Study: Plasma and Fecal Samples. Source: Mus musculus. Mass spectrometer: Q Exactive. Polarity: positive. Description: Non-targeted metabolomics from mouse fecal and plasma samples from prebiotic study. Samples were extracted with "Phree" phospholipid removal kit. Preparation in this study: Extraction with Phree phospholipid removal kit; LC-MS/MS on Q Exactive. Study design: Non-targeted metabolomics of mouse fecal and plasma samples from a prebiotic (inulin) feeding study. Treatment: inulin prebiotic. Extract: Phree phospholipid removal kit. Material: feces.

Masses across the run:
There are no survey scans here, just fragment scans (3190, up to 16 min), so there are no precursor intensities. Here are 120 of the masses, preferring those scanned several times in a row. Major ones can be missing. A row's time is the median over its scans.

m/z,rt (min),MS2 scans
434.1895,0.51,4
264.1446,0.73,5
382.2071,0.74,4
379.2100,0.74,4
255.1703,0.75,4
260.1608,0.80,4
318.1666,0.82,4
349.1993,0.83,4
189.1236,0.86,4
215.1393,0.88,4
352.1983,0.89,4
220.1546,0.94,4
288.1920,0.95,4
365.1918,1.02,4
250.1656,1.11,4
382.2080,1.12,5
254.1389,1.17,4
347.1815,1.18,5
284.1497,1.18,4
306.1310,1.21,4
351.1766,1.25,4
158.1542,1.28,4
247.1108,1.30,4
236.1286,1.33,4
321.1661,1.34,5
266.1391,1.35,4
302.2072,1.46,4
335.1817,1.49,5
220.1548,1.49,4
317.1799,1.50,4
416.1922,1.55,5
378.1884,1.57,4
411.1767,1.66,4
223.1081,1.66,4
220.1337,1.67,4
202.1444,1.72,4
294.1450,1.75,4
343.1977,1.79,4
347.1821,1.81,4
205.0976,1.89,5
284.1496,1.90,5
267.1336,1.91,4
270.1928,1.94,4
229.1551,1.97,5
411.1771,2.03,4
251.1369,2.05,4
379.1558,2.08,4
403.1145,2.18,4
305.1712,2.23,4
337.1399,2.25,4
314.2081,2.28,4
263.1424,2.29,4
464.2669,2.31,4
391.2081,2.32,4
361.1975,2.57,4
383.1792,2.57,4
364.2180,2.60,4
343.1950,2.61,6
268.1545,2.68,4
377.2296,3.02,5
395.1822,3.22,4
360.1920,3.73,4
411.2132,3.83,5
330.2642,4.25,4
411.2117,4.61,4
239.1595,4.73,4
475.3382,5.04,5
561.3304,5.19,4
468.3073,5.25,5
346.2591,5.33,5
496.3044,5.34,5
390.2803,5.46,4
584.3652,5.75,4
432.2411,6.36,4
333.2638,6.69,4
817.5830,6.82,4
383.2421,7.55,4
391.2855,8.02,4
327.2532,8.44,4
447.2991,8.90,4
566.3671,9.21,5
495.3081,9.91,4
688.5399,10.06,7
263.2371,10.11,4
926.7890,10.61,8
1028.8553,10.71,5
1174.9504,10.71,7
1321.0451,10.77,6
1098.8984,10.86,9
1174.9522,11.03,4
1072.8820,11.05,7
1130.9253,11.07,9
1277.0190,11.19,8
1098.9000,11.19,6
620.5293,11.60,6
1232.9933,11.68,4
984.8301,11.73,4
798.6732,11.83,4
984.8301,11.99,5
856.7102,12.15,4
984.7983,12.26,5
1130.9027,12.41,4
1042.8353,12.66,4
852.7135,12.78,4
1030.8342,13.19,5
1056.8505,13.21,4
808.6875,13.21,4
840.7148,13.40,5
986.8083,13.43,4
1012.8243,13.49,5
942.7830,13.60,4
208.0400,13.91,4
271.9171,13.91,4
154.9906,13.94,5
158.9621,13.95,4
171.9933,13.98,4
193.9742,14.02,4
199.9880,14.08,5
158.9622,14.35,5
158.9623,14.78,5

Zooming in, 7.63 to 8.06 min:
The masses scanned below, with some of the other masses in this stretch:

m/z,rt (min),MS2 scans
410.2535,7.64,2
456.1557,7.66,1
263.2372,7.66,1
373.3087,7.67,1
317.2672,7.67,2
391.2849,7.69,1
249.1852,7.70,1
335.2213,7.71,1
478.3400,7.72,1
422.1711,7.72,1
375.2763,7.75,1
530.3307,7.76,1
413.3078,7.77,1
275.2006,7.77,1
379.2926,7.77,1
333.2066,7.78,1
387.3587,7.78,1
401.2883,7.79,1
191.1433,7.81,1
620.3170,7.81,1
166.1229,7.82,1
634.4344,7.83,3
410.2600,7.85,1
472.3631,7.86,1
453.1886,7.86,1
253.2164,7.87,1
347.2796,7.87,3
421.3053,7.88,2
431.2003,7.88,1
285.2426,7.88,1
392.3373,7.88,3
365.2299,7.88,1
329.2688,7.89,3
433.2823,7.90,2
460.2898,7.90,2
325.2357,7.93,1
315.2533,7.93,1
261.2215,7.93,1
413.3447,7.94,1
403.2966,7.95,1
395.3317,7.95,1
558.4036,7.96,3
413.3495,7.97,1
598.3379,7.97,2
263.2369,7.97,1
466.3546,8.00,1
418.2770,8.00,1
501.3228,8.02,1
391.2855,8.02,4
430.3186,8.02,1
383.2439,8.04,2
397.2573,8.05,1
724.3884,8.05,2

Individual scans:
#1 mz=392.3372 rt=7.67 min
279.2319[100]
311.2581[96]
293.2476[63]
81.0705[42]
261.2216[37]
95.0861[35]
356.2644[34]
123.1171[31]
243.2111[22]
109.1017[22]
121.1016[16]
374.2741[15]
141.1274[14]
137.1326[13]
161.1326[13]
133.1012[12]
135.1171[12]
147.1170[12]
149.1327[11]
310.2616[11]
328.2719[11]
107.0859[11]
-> Likely formula C21H42O5 ([M+NH4]+, ion C21H46NO5+). Class: Fatty Acyls. This scan alone may not settle the call.
Peak formulas, by exact mass: 311.2581 C19H35O3+; 293.2476 C19H33O2+; 279.2319 C18H31O2+; 261.2216 C18H29O+; 161.1326 C12H17+; 149.1327 C11H17+; 147.1170 C11H15+; 141.1274 C9H17O+; 137.1326 C10H17+; 135.1171 C10H15+; 133.1012 C10H13+; 123.1171 C9H15+; 121.1016 C9H13+; 109.1017 C8H13+; 107.0859 C8H11+; 95.0861 C7H11+; 81.0705 C6H9+
Chance of each structure for C21H42O5 [M+NH4]+: 10,13,15-trimethoxyoctadecanoic acid, CCCC(CC(CCC(CCCCCCCCC(=O)O)OC)OC)OC 0.04; 9,12,15-trimethoxyoctadecanoic acid, CCCC(CCC(CCC(CCCCCCCC(=O)O)OC)OC)OC 0.03; 6,9,12-trimethoxyoctadecanoic acid, CCCCCCC(CCC(CCC(CCCCC(=O)O)OC)OC)OC 0.03; 9,13,15-trimethoxyoctadecanoic acid, CCCC(CC(CCCC(CCCCCCCC(=O)O)OC)OC)OC 0.03; not listed 0.87

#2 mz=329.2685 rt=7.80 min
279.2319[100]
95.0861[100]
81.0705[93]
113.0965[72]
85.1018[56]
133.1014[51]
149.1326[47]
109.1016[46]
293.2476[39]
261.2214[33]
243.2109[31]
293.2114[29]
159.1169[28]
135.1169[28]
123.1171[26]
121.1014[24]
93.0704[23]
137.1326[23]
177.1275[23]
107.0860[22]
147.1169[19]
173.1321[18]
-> A weak lead: FA 18:1;O2 methyl ester, C19H36O4, [M+H]+.
Peak formulas, by exact mass: 293.2476 C19H33O2+ loss of 2 H2O; 279.2319 C18H31O2+; 261.2214 C18H29O+; 243.2109 C18H27+; 177.1275 C12H17O+; 173.1321 C13H17+; 159.1169 C12H15+; 149.1326 C11H17+; 147.1169 C11H15+; 137.1326 C10H17+; 135.1169 C10H15+; 133.1014 C10H13+; 123.1171 C9H15+; 121.1014 C9H13+; 113.0965 C7H13O+; 109.1016 C8H13+; 107.0860 C8H11+; 95.0861 C7H11+; 93.0704 C7H9+; 85.1018 C6H13+; 81.0705 C6H9+

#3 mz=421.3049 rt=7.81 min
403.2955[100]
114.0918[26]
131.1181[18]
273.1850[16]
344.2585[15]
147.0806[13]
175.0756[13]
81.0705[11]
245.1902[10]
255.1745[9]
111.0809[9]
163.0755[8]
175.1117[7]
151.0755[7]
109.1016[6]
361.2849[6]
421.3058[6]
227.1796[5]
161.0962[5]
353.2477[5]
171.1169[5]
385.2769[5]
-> Likely formula C24H40N2O4 ([M+H]+, ion C24H41N2O4+).
Peak formulas, by exact mass: 421.3058 C24H41N2O4+ precursor; 403.2955 C24H39N2O3+ loss of H2O; 361.2849 C22H37N2O2+ loss of C2H4O2; 344.2585 C22H34NO2+ loss of C2H7NO2; 273.1850 C18H25O2+; 245.1902 C17H25O+; 227.1796 C17H23+; 175.1117 C12H15O+; 175.0756 C11H11O2+; 171.1169 C13H15+; 163.0755 C10H11O2+; 161.0962 C11H13O+; 151.0755 C9H11O2+; 147.0806 C10H11O+; 131.1181 C6H15N2O+; 114.0918 C6H12NO+; 111.0809 C7H11O+; 109.1016 C8H13+; 81.0705 C6H9+

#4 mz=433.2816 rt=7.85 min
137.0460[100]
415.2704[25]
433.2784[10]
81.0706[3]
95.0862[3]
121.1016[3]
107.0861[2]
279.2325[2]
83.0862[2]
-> Ion formula probably C23H37N4O4+.
Peak formulas, by exact mass: 433.2784 C23H37N4O4+ precursor; 415.2704 C23H35N4O3+ loss of H2O; 137.0460 C5H5N4O+

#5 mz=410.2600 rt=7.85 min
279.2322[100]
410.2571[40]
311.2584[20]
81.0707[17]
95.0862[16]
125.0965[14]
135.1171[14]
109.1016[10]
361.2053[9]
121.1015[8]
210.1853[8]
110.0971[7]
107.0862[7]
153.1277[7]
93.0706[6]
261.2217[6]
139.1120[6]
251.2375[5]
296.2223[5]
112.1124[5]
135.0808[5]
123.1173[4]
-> Low-mass fragments fit 153.1277 C10H17O+, 139.1120 C9H15O+, 135.1171 C10H15+, 125.0965 C8H13O+, 121.1015 C9H13+, 110.0971 C7H12N+, 109.1016 C8H13+, 107.0862 C8H11+, 95.0862 C7H11+, 93.0706 C7H9+, 81.0707 C6H9+. No confident formula. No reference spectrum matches.

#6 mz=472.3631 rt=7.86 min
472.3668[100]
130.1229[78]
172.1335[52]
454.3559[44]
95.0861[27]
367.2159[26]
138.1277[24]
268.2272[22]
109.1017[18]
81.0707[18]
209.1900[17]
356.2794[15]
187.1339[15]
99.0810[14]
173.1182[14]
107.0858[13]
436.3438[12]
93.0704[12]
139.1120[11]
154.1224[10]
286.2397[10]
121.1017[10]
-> C26H50NO6+ fits the precursor's mass; [M+H]+ of C26H49NO6. Structure not assigned.
Peak formulas, by exact mass: 472.3668 C26H50NO6+ precursor; 454.3559 C26H48NO5+ loss of H2O; 436.3438 C26H46NO4+ loss of 2 H2O; 356.2794 C20H38NO4+; 286.2397 C16H32NO3+; 268.2272 C16H30NO2+; 209.1900 C14H25O+; 187.1339 C10H19O3+; 173.1182 C9H17O3+; 172.1335 C9H18NO2+; 154.1224 C9H16NO+; 139.1120 C9H15O+; 138.1277 C9H16N+; 130.1229 C7H16NO+; 121.1017 C9H13+; 109.1017 C8H13+; 107.0858 C8H11+; 99.0810 C6H11O+; 95.0861 C7H11+; 93.0704 C7H9+; 81.0707 C6H9+

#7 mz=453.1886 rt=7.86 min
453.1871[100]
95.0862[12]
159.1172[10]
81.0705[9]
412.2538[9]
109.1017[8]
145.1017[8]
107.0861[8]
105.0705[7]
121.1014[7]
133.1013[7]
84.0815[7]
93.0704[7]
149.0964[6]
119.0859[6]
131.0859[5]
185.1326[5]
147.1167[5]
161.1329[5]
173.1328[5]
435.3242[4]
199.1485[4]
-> Low-mass fragments fit 173.1328 C13H17+, 161.1329 C12H17+, 159.1172 C12H15+, 149.0964 C10H13O+, 147.1167 C11H15+, 145.1017 C11H13+, 133.1013 C10H13+, 131.0859 C10H11+, 121.1014 C9H13+, 119.0859 C9H11+, 109.1017 C8H13+, 107.0861 C8H11+, 105.0705 C8H9+, 95.0862 C7H11+, 93.0704 C7H9+, 84.0815 C5H10N+, 81.0705 C6H9+. Possible markers: 84.0815 (lysine or pipecolate immonium). Candidate ion formulas, none certain: C21H29N2O9+ 0.11. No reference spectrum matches.

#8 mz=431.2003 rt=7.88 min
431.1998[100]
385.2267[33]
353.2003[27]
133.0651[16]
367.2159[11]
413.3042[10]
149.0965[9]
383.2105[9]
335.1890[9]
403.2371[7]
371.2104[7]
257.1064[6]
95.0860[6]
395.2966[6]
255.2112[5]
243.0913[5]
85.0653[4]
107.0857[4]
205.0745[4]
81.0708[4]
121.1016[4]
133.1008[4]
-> Low-mass fragments fit 149.0965 C10H13O+, 133.1008 C10H13+, 121.1016 C9H13+, 107.0857 C8H11+, 95.0860 C7H11+, 85.0653 C5H9O+, 81.0708 C6H9+. Candidate ion formulas, none certain: C23H31N2O4S+ 0.44. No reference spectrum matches.

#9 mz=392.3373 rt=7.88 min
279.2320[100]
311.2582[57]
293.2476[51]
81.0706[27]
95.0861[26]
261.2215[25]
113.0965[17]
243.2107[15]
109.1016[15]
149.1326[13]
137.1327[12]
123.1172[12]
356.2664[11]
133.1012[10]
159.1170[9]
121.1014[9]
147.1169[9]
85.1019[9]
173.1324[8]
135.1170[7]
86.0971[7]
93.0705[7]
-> Likely formula C21H42O5 ([M+NH4]+, ion C21H46NO5+). This scan alone may not settle the call.
Peak formulas, by exact mass: 311.2582 C19H35O3+; 293.2476 C19H33O2+; 279.2320 C18H31O2+; 261.2215 C18H29O+; 173.1324 C13H17+; 159.1170 C12H15+; 149.1326 C11H17+; 147.1169 C11H15+; 137.1327 C10H17+; 135.1170 C10H15+; 133.1012 C10H13+; 123.1172 C9H15+; 121.1014 C9H13+; 113.0965 C7H13O+; 109.1016 C8H13+; 95.0861 C7H11+; 93.0705 C7H9+; 85.1019 C6H13+; 81.0706 C6H9+
Chance of each structure for C21H42O5 [M+NH4]+: 10,13,15-trimethoxyoctadecanoic acid, CCCC(CC(CCC(CCCCCCCCC(=O)O)OC)OC)OC 0.04; 9,12,15-trimethoxyoctadecanoic acid, CCCC(CCC(CCC(CCCCCCCC(=O)O)OC)OC)OC 0.03; 6,9,12-trimethoxyoctadecanoic acid, CCCCCCC(CCC(CCC(CCCCC(=O)O)OC)OC)OC 0.03; 9,13,15-trimethoxyoctadecanoic acid, CCCC(CC(CCCC(CCCCCCCC(=O)O)OC)OC)OC 0.03; not listed 0.87

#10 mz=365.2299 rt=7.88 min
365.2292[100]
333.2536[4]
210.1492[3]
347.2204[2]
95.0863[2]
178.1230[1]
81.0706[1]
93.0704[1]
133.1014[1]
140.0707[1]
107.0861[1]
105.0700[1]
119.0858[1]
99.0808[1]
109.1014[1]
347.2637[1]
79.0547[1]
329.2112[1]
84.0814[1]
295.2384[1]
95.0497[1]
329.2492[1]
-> Mass differences fit H2O to 347.2204. Low-mass fragments fit 133.1014 C10H13+, 119.0858 C9H11+, 109.1014 C8H13+, 107.0861 C8H11+, 105.0700 C8H9+, 99.0808 C6H11O+, 95.0863 C7H11+, 95.0497 C6H7O+, 93.0704 C7H9+, 84.0814 C5H10N+, 81.0706 C6H9+, 79.0547 C6H7+. Possible markers: 84.0814 (lysine or pipecolate immonium). No confident formula. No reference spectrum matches.

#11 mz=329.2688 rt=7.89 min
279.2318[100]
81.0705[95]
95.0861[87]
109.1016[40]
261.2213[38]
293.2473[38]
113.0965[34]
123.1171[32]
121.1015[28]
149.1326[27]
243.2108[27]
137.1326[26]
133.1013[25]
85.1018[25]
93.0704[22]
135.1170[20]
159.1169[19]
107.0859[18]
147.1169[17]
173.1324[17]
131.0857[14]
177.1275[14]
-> A weak lead: FA 18:1;O2 methyl ester, C19H36O4, [M+H]+.
Peak formulas, by exact mass: 293.2473 C19H33O2+ loss of 2 H2O; 279.2318 C18H31O2+; 261.2213 C18H29O+; 243.2108 C18H27+; 177.1275 C12H17O+; 173.1324 C13H17+; 159.1169 C12H15+; 149.1326 C11H17+; 147.1169 C11H15+; 137.1326 C10H17+; 135.1170 C10H15+; 133.1013 C10H13+; 131.0857 C10H11+; 123.1171 C9H15+; 121.1015 C9H13+; 113.0965 C7H13O+; 109.1016 C8H13+; 107.0859 C8H11+; 95.0861 C7H11+; 93.0704 C7H9+; 85.1018 C6H13+; 81.0705 C6H9+

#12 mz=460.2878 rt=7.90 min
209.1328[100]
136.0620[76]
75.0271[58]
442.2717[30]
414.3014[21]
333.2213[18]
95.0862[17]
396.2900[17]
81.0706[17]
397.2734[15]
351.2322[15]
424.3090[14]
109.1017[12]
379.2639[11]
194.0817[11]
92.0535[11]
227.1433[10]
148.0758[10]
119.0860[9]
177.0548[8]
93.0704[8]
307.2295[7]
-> Low-mass fragments fit 136.0620 C5H6N5+, 119.0860 C9H11+, 109.1017 C8H13+, 95.0862 C7H11+, 93.0704 C7H9+, 81.0706 C6H9+. Possible markers: 136.0620 (protonated adenine). No confident formula. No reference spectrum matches.

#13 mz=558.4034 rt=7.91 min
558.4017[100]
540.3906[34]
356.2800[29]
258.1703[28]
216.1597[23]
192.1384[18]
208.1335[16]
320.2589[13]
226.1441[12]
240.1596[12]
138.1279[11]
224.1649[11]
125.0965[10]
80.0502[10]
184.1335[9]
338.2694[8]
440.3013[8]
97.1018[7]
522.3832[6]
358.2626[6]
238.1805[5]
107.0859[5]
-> Mass differences fit 2 H2O to 522.3832. Low-mass fragments fit 138.1279 C9H16N+, 125.0965 C8H13O+, 107.0859 C8H11+, 97.1018 C7H13+, 80.0502 C5H6N+. No confident formula. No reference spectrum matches.

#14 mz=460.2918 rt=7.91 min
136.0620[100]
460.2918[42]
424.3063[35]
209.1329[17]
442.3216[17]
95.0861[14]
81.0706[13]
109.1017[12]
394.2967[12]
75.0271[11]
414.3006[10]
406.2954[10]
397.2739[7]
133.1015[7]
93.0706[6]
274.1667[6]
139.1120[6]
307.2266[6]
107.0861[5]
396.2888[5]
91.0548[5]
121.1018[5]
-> Low-mass fragments fit 139.1120 C9H15O+, 136.0620 C5H6N5+, 133.1015 C10H13+, 121.1018 C9H13+, 109.1017 C8H13+, 107.0861 C8H11+, 95.0861 C7H11+, 93.0706 C7H9+, 91.0548 C7H7+, 81.0706 C6H9+. Possible markers: 136.0620 (protonated adenine). No confident formula. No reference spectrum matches.

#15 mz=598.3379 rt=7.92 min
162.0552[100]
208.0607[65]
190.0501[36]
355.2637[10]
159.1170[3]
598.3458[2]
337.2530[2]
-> Candidate ion formulas, none certain: C34H48NO8+ 0.81. If C34H48NO8+: fragment formulas: 355.2637 C24H35O2+, 208.0607 C10H10NO4+, 190.0501 C10H8NO3+, 162.0552 C9H8NO2+. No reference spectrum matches. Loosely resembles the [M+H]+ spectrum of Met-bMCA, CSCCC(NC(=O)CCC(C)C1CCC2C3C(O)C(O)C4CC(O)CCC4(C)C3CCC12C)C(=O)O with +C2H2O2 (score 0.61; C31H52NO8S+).

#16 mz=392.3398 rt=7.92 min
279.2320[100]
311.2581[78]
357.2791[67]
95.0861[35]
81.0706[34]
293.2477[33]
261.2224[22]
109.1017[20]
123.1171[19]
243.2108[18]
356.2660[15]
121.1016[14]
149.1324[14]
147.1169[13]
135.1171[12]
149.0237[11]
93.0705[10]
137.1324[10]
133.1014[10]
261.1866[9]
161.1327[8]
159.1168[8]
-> Low-mass fragments fit 161.1327 C12H17+, 159.1168 C12H15+, 149.1324 C11H17+, 147.1169 C11H15+, 137.1324 C10H17+, 135.1171 C10H15+, 133.1014 C10H13+, 123.1171 C9H15+, 121.1016 C9H13+, 109.1017 C8H13+, 95.0861 C7H11+, 93.0705 C7H9+, 81.0706 C6H9+. No confident formula. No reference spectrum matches.

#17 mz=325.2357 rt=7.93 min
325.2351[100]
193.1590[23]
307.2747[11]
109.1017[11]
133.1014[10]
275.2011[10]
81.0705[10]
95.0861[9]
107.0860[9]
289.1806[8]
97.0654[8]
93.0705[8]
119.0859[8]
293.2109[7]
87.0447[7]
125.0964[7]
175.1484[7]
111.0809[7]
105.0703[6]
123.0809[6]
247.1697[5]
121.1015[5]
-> Mass differences fit CH4O to 293.2109. Low-mass fragments fit 133.1014 C10H13+, 125.0964 C8H13O+, 123.0809 C8H11O+, 121.1015 C9H13+, 119.0859 C9H11+, 111.0809 C7H11O+, 109.1017 C8H13+, 107.0860 C8H11+, 105.0703 C8H9+, 97.0654 C6H9O+, 95.0861 C7H11+, 93.0705 C7H9+, 87.0447 C4H7O2+, 81.0705 C6H9+. No confident formula. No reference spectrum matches.

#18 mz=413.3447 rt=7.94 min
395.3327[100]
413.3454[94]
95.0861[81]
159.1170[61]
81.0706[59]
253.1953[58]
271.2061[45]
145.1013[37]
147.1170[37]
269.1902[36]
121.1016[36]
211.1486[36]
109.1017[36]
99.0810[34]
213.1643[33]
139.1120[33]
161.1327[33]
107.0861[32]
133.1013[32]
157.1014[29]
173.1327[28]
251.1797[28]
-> Low-mass fragments fit 173.1327 C13H17+, 161.1327 C12H17+, 159.1170 C12H15+, 157.1014 C12H13+, 147.1170 C11H15+, 145.1013 C11H13+, 139.1120 C9H15O+, 133.1013 C10H13+, 121.1016 C9H13+, 109.1017 C8H13+, 107.0861 C8H11+, 99.0810 C6H11O+, 95.0861 C7H11+, 81.0706 C6H9+. No confident formula. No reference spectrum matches.

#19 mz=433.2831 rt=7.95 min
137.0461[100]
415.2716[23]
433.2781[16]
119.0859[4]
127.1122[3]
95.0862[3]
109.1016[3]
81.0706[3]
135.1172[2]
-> Ion formula probably C23H37N4O4+.
Peak formulas, by exact mass: 433.2781 C23H37N4O4+ precursor; 415.2716 C23H35N4O3+ loss of H2O; 137.0461 C5H5N4O+

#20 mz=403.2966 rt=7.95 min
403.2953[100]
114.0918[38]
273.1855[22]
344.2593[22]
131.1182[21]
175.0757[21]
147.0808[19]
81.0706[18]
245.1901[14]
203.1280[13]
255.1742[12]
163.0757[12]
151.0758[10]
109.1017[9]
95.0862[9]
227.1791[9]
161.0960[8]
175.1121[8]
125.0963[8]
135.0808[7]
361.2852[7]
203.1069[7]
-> Ion formula probably C24H39N2O3+. This ion alone may not settle the call.
Peak formulas, by exact mass: 403.2953 C24H39N2O3+ precursor; 361.2852 C22H37N2O2+ loss of C2H2O; 344.2593 C22H34NO2+ loss of C2H5NO; 273.1855 C18H25O2+; 255.1742 C18H23O+; 245.1901 C17H25O+; 227.1791 C17H23+; 203.1069 C13H15O2+; 175.1121 C12H15O+; 175.0757 C11H11O2+; 163.0757 C10H11O2+; 161.0960 C11H13O+; 151.0758 C9H11O2+; 147.0808 C10H11O+; 135.0808 C9H11O+; 131.1182 C6H15N2O+; 125.0963 C8H13O+; 114.0918 C6H12NO+; 109.1017 C8H13+; 95.0862 C7H11+; 81.0706 C6H9+

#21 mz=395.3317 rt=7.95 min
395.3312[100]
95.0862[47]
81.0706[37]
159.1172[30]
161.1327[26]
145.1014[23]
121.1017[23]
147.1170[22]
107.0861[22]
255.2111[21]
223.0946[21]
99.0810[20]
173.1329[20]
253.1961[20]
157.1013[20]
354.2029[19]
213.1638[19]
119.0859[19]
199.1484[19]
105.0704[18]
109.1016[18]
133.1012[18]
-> Candidate ion formulas, none certain: C28H43O+ 0.84. If C28H43O+: fragments: 255.2111 C19H27+, 253.1961 C19H25+, 213.1638 C16H21+, 199.1484 C15H19+, 173.1329 C13H17+, 161.1327 C12H17+, 159.1172 C12H15+, 157.1013 C12H13+, 147.1170 C11H15+, 145.1014 C11H13+, 133.1012 C10H13+, 121.1017 C9H13+, 119.0859 C9H11+, 109.1016 C8H13+, 107.0861 C8H11+, 105.0704 C8H9+, 99.0810 C6H11O+, 95.0862 C7H11+, 81.0706 C6H9+. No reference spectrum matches.

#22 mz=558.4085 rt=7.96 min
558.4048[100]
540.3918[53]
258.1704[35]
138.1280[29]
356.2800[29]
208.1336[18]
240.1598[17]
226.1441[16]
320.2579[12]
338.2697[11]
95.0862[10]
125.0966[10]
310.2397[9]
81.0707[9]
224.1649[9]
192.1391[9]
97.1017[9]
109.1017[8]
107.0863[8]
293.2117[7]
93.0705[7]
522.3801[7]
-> Low-mass fragments fit 138.1280 C9H16N+, 125.0966 C8H13O+, 109.1017 C8H13+, 107.0863 C8H11+, 97.1017 C7H13+, 95.0862 C7H11+, 93.0705 C7H9+, 81.0707 C6H9+. No confident formula. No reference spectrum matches.

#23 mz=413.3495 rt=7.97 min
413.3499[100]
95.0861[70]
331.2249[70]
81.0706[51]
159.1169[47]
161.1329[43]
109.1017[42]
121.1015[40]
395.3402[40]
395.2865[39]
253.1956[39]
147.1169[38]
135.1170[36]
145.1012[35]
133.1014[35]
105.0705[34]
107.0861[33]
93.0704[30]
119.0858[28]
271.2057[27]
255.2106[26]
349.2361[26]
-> Ion formula probably C22H45N4O3+. The call may need more than this one scan.
Peak formulas, by exact mass: 413.3499 C22H45N4O3+ precursor; 395.3402 C22H43N4O2+ loss of H2O; 255.2106 C19H27+; 161.1329 C12H17+; 159.1169 C12H15+; 147.1169 C11H15+; 145.1012 C11H13+; 135.1170 C10H15+; 133.1014 C10H13+; 121.1015 C9H13+; 119.0858 C9H11+; 109.1017 C8H13+; 107.0861 C8H11+; 105.0705 C8H9+; 95.0861 C7H11+; 93.0704 C7H9+; 81.0706 C6H9+
Chance of each structure for C22H44N4O3 [M+H]+: C16:0 N-Acyl Arginine, CCCCCCCCCCCCCCCC(=O)NC(CCCN=C(N)N)C(=O)O 0.43; not listed 0.57

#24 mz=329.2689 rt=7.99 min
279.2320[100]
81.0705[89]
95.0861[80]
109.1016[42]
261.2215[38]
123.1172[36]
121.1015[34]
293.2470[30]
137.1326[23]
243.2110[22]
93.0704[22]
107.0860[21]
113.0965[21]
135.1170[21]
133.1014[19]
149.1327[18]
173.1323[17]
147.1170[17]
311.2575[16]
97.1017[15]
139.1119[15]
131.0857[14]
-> A weak lead: FA 18:1;O2 methyl ester, C19H36O4, [M+H]+.
Peak formulas, by exact mass: 311.2575 C19H35O3+ loss of H2O; 293.2470 C19H33O2+ loss of 2 H2O; 279.2320 C18H31O2+; 261.2215 C18H29O+; 243.2110 C18H27+; 173.1323 C13H17+; 149.1327 C11H17+; 147.1170 C11H15+; 139.1119 C9H15O+; 137.1326 C10H17+; 135.1170 C10H15+; 133.1014 C10H13+; 131.0857 C10H11+; 123.1172 C9H15+; 121.1015 C9H13+; 113.0965 C7H13O+; 109.1016 C8H13+; 107.0860 C8H11+; 97.1017 C7H13+; 95.0861 C7H11+; 93.0704 C7H9+; 81.0705 C6H9+

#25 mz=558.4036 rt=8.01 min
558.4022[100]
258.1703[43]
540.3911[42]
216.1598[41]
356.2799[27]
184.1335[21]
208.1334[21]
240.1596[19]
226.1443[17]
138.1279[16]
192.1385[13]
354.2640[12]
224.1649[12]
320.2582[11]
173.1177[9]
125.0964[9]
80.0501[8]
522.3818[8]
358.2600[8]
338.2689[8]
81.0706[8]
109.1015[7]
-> Mass differences fit 2 H2O to 522.3818. Low-mass fragments fit 173.1177 C9H17O3+, 138.1279 C9H16N+, 125.0964 C8H13O+, 109.1015 C8H13+, 81.0706 C6H9+, 80.0501 C5H6N+. No confident formula. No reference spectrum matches.

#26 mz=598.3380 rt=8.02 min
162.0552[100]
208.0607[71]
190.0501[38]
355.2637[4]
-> Candidate ion formulas, none certain: C34H48NO8+ 0.77. If C34H48NO8+: peaks explained: 208.0607 C10H10NO4+, 190.0501 C10H8NO3+, 162.0552 C9H8NO2+. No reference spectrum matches.

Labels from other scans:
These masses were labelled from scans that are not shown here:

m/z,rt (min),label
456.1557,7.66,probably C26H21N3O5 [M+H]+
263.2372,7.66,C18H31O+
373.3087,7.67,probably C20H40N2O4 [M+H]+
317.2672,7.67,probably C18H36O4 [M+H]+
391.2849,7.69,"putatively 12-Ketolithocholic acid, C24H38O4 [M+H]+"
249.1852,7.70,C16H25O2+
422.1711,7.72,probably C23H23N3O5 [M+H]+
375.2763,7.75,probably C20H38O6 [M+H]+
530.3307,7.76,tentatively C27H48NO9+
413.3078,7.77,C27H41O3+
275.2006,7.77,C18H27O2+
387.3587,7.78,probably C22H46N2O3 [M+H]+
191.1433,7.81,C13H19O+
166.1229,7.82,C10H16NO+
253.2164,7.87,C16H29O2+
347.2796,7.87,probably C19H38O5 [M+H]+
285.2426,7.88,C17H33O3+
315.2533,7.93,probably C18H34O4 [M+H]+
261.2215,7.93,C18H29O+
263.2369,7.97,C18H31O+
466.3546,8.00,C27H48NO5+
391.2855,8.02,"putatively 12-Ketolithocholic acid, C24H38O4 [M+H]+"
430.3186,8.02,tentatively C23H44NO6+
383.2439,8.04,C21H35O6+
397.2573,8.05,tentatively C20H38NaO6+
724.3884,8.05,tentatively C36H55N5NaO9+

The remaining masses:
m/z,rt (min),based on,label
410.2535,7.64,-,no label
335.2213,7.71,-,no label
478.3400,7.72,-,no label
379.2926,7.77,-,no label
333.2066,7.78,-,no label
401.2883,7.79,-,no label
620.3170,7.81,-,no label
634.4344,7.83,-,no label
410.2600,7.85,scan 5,no label
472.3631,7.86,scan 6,probably C26H49NO6 [M+H]+
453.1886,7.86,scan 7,no label
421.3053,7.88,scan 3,probably C24H40N2O4 [M+H]+
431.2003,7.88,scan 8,no label
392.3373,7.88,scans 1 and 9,probably C21H42O5 [M+NH4]+
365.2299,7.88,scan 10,no label
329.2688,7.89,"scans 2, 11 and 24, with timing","tentatively FA 18:1;O2 methyl ester, C19H36O4 [M+H]+, though it may just be [M+H-H2O]+ of the molecule that gives 347.2796 (C19H38O5)"
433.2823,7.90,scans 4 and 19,tentatively C23H37N4O4+
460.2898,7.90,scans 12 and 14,no label
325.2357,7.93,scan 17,no label
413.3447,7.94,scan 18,no label
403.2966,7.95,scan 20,tentatively C24H39N2O3+
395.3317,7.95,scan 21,no label
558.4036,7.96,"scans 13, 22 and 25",no label
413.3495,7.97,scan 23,tentatively C22H45N4O3+
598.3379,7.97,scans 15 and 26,no label
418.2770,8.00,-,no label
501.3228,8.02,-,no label